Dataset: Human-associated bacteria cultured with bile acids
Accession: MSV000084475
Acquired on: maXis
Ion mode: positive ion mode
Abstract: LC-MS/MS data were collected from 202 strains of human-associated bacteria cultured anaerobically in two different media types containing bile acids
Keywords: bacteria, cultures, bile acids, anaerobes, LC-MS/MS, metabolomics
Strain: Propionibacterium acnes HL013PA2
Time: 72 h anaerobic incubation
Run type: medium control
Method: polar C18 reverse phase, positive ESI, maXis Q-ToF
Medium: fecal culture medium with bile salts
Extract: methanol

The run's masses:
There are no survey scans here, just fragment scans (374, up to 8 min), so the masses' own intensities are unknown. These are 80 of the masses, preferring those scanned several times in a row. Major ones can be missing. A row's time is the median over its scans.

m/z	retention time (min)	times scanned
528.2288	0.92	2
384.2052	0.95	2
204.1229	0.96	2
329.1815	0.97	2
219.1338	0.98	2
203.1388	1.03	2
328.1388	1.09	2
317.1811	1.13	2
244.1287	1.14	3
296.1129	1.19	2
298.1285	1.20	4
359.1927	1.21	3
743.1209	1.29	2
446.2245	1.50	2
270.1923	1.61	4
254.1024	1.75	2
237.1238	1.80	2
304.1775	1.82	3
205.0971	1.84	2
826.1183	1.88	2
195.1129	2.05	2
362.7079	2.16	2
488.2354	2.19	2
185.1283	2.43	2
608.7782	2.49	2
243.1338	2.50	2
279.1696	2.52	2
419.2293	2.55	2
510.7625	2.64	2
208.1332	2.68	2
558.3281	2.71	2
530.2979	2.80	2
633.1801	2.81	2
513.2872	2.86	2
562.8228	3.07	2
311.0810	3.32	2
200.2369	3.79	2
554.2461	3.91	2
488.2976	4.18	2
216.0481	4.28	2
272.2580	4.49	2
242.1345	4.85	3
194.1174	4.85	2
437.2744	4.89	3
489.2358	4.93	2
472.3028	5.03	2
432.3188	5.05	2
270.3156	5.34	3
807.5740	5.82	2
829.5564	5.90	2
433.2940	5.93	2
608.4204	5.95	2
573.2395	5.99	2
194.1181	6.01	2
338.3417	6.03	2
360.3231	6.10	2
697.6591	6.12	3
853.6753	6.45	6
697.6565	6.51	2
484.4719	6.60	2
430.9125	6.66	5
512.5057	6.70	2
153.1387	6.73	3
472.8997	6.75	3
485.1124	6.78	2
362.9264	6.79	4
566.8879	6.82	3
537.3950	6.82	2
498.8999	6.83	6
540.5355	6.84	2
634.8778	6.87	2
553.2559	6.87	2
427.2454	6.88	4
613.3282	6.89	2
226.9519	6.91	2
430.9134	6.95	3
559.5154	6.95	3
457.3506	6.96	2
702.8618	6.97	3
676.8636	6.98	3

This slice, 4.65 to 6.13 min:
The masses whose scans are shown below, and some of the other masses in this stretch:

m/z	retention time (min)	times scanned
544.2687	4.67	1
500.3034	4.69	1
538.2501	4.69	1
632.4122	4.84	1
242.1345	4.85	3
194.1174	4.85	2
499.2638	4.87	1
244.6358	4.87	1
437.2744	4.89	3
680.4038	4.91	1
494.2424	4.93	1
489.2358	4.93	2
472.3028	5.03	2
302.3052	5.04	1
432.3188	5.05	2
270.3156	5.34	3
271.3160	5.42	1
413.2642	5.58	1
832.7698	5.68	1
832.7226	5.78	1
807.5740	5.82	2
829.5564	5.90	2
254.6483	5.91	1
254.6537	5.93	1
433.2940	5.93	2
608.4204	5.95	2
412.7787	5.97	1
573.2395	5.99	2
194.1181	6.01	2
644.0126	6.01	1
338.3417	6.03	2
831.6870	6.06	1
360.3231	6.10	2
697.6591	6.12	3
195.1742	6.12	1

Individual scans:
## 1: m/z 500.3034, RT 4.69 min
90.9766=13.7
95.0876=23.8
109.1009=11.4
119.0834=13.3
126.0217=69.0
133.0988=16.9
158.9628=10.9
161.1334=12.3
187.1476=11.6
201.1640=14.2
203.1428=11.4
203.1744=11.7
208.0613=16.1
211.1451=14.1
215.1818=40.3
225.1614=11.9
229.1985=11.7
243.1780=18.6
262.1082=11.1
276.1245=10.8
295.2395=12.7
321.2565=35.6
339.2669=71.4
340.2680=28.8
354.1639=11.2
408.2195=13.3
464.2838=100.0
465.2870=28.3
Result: [M+H]+ of C26H45NO6S; a weak lead is Taurodeoxycholic acid, CC(CCC(=O)NCCS(=O)(=O)O)C1CCC2C3CCC4CC(O)CCC4(C)C3CC(O)C12C or something close to it. Class: Steroids and steroid derivatives.
Chance of each structure for C26H45NO6S [M+H]+: 0.26 Taurodeoxycholic acid, CC(CCC(=O)NCCS(=O)(=O)O)C1CCC2C3CCC4CC(O)CCC4(C)C3CC(O)C12C | 0.12 Taurochenodeoxycholic acid, CC(CCC(=O)NCCS(=O)(=O)O)C1CCC2C3C(O)CC4CC(O)CCC4(C)C3CCC12C | 0.10 CC(CCC(=O)NCCS(=O)(=O)O)C1CCC2C1C(C)CC1C2C(O)CC2CC(O)CCC21C | 0.52 none of these
Peaks: 109.1009 C8H13+ | 126.0217 C2H8NO3S+ | 187.1476 C14H19+ | 201.1640 C15H21+ | 203.1428 C14H19O+ | 208.0613 C10H10NO4+ | 215.1818 C13H27S+ | 229.1985 C14H29S+ | 243.1780 C14H27OS+ | 262.1082 C14H16NO4+ | 276.1245 C12H22NO4S+ | 321.2565 C24H33+ | 339.2669 C24H35O+ | 464.2838 C26H42NO4S+

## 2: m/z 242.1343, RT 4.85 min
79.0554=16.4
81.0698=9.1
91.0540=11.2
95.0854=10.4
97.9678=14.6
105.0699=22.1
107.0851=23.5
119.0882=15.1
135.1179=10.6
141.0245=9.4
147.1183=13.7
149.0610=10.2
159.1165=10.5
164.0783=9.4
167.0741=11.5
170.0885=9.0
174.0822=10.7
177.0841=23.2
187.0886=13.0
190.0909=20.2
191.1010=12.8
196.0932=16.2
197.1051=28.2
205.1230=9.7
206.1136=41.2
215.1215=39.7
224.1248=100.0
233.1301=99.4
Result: Precursor loses 2 H2O to 206.1136, C2H6O to 196.0932. No formula scored well. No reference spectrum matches.

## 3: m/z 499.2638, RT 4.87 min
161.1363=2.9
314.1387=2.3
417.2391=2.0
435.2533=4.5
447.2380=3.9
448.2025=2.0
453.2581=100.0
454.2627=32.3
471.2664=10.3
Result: Ion formula probably C27H40NaO7+. A better scan would help confirm this.
Peaks: 453.2581 C26H38NaO5+

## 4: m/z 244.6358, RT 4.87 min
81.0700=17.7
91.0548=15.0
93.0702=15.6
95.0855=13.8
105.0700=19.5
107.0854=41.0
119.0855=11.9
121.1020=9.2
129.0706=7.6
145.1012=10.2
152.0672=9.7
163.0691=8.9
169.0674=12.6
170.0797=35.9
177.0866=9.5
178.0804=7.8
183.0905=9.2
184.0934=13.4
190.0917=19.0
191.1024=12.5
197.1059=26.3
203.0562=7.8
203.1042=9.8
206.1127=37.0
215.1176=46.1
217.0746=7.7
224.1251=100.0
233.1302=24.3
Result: No formula scored well. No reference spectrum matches.

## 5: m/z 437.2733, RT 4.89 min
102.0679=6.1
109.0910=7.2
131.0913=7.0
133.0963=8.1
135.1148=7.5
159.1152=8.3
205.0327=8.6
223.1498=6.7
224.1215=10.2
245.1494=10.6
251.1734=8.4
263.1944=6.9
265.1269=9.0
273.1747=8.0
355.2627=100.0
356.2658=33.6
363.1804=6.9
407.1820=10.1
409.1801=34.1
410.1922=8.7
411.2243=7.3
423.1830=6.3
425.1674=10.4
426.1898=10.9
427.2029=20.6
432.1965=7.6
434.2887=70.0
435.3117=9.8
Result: Ion formula probably C25H41O4S+. A better scan would help confirm this. Much of the strong signal is not assigned to this ion.

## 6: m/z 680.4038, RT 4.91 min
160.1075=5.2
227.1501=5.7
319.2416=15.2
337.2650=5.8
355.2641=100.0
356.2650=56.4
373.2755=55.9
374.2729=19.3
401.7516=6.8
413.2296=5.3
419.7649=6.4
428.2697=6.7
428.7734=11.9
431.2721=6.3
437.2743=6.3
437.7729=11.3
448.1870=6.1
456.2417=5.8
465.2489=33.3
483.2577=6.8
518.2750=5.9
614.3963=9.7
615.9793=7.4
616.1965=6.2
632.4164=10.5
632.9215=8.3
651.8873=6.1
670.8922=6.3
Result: Ion formula probably C36H58NO11+. A better scan would help confirm this.
Peaks: 319.2416 C24H31+ | 355.2641 C24H35O2+ | 373.2755 C27H35N+• | 413.2296 C25H33O5+ | 437.2743 C21H41O9+ | 456.2417 C19H38NO11+ | 465.2489 C25H37O8+ | 483.2577 C25H39O9+ | 518.2750 C28H40NO8+

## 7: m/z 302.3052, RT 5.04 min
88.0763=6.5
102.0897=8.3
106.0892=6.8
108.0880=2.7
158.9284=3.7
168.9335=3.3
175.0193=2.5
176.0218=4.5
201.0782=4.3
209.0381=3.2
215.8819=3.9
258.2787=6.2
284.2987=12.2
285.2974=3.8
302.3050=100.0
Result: Likely formula C18H39NO2 ([M+H]+, ion C18H40NO2+).

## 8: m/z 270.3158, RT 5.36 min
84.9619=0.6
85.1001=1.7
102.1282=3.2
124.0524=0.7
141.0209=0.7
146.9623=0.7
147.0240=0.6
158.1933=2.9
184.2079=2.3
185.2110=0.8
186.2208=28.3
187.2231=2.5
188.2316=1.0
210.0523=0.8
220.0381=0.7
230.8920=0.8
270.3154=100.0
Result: The ion is C18H40N+. A better scan would help confirm this.
Peaks: 85.1001 C6H13+ | 102.1282 C6H16N+ | 186.2208 C12H28N+ | 270.3154 precursor

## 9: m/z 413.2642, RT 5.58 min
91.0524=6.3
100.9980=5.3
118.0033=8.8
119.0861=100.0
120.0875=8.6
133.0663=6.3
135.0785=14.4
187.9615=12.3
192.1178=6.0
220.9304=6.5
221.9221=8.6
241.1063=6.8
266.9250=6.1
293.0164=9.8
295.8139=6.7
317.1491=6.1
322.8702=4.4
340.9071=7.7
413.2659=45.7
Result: [M+Na]+ of C24H38O4; a weak lead is 7alpha-hydroxy-3-oxo-5beta-cholan-24-oate, CC(CCC(=O)O)C1CCC2C3C(O)CC4CC(=O)CCC4(C)C3CCC12C or something close to it. A better scan would help confirm this.
Chance of each structure for C24H38O4 [M+Na]+: 0.19 7alpha-hydroxy-3-oxo-5beta-cholan-24-oate, CC(CCC(=O)O)C1CCC2C3C(O)CC4CC(=O)CCC4(C)C3CCC12C | 0.12 CC(CCC(=O)O)C1CCC2C3CC(=O)C4CC(O)CCC4(C)C3CCC12C | 0.10 Apocholic acid, CC(CCC(=O)O)C1CCC2=C3CCC4CC(O)CCC4(C)C3CC(O)C21C | 0.05 3beta-Hydroxy-11-oxo-5beta-cholan-24-oic Acid, CC(CCC(=O)O)C1CCC2C3CCC4CC(O)CCC4(C)C3C(=O)CC12C | 0.54 none of these
Peaks: 119.0861 C9H11+ | 135.0785 C7H12NaO+ | 413.2659 precursor

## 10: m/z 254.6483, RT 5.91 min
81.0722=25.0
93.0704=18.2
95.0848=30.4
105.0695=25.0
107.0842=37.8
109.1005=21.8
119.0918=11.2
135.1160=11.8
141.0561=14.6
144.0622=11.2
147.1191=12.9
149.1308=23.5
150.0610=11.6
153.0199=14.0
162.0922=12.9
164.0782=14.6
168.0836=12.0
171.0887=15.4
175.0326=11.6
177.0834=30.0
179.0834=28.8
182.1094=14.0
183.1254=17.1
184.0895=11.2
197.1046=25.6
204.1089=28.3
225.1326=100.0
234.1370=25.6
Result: No formula scored well. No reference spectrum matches.

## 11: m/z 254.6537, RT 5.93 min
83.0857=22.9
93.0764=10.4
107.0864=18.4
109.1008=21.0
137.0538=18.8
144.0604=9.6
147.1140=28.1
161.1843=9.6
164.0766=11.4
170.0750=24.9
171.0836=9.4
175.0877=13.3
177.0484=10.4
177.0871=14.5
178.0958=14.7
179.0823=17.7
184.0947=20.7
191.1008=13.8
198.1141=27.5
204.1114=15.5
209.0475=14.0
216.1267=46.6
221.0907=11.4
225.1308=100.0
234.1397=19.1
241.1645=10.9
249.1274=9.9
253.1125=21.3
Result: No formula scored well. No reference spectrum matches.

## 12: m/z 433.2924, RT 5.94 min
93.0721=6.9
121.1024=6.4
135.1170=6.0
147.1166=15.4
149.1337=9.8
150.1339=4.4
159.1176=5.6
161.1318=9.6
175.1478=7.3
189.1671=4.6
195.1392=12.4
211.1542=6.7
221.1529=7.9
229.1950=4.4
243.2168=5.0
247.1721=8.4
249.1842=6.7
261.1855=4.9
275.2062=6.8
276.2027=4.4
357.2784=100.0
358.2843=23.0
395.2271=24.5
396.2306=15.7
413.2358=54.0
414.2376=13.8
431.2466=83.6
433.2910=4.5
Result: The ion is C24H42NaO5+. This ion alone may not settle the call.

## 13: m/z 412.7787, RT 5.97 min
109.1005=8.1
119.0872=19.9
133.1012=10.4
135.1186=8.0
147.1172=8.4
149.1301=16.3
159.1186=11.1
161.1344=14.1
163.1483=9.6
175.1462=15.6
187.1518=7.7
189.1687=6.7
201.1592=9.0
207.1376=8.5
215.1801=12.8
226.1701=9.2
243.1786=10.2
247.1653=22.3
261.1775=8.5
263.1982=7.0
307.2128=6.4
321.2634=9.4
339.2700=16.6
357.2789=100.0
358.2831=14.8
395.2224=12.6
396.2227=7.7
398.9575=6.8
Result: Low-mass fragments fit 163.1483 C12H19+, 147.1172 C11H15+, 133.1012 C10H13+, 109.1005 C8H13+. No formula scored well. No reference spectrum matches.

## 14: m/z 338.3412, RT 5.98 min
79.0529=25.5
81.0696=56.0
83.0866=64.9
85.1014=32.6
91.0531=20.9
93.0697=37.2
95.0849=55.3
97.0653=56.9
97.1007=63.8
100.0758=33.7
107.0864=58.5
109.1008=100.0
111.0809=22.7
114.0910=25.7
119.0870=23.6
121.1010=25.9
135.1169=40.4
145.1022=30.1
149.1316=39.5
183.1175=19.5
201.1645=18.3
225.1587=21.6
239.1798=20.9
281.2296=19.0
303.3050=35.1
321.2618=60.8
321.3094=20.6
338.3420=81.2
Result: Probably FA 22:1 amide, C22H43NO, as [M+H]+.
Peaks: 81.0696 C6H9+ | 85.1014 C6H13+ | 91.0531 C7H7+ | 93.0697 C7H9+ | 95.0849 C7H11+ | 97.0653 C6H9O+ | 97.1007 C7H13+ | 100.0758 C5H10NO+ | 109.1008 C8H13+ | 111.0809 C7H11O+ | 114.0910 C6H12NO+ | 121.1010 C9H13+ | 135.1169 C10H15+ | 149.1316 C11H17+ | 303.3050 C22H39+ | 338.3420 precursor

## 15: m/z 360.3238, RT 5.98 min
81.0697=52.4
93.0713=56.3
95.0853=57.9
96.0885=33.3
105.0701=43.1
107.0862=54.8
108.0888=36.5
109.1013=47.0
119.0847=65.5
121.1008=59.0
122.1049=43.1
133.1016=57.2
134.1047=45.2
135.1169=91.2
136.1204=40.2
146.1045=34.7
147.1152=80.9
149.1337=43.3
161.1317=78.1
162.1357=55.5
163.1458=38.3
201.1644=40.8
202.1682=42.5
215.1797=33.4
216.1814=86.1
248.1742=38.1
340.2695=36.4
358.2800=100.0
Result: Elutes with scan 14, and together they fit one molecule, C22H43NO, as [M+H]+ there and [M+Na]+ here. Going by this scan only: Ion formula probably C24H42NO+. A better scan would help confirm this. Much of the strong signal is not assigned to this ion.

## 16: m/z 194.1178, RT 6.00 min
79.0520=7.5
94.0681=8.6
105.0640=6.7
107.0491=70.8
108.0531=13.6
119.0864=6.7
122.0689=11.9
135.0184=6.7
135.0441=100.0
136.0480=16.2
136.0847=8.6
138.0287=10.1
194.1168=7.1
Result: The ion is C11H16NO2+. A better scan would help confirm this.
Peaks: 107.0491 C7H7O+ | 135.0441 C8H7O2+ | 194.1168 precursor

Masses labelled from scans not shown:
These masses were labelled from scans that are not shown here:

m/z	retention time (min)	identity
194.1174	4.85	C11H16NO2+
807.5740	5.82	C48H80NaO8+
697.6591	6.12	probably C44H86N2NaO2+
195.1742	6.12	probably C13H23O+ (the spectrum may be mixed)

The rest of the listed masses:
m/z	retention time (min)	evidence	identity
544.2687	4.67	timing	probably [M+2Na-H]+ of the molecule that gives 500.3034 (tentatively Taurodeoxycholic acid or an isomer)
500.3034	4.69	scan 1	tentatively Taurodeoxycholic acid or an isomer, C26H45NO6S [M+H]+
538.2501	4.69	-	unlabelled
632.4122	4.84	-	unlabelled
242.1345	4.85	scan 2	unlabelled
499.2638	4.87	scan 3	tentatively C27H40NaO7+
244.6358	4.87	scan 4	unlabelled
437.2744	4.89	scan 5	tentatively C25H41O4S+ (the spectrum may be mixed)
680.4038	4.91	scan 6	tentatively C36H58NO11+
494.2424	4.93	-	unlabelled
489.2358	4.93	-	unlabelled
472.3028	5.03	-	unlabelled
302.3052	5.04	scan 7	probably C18H39NO2 [M+H]+
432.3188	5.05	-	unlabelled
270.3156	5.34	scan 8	probably C18H40N+
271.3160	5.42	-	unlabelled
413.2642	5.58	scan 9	tentatively 7alpha-hydroxy-3-oxo-5beta-cholan-24-oate or an isomer, C24H38O4 [M+Na]+
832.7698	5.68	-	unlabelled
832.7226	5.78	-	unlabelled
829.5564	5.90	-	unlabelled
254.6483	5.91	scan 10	unlabelled
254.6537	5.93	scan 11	unlabelled
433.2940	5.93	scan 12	probably C24H42NaO5+
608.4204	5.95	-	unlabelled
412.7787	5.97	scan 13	unlabelled
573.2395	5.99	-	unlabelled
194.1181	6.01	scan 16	probably C11H16NO2+
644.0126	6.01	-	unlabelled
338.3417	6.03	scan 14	likely FA 22:1 amide, C22H43NO [M+H]+, usually a lab contaminant
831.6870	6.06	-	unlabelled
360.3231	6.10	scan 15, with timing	tentatively C24H42NO+ (the spectrum may be mixed), though it may just be [M+Na]+ of the molecule that gives 338.3417 (likely FA 22:1 amide), usually a lab contaminant

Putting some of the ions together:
- At 4.69 min, 2 masses probably come from one molecule, tentatively Taurodeoxycholic acid or an isomer (C26H45NO6S): 500.3034 [M+H]+ and 544.2687 [M+2Na-H]+.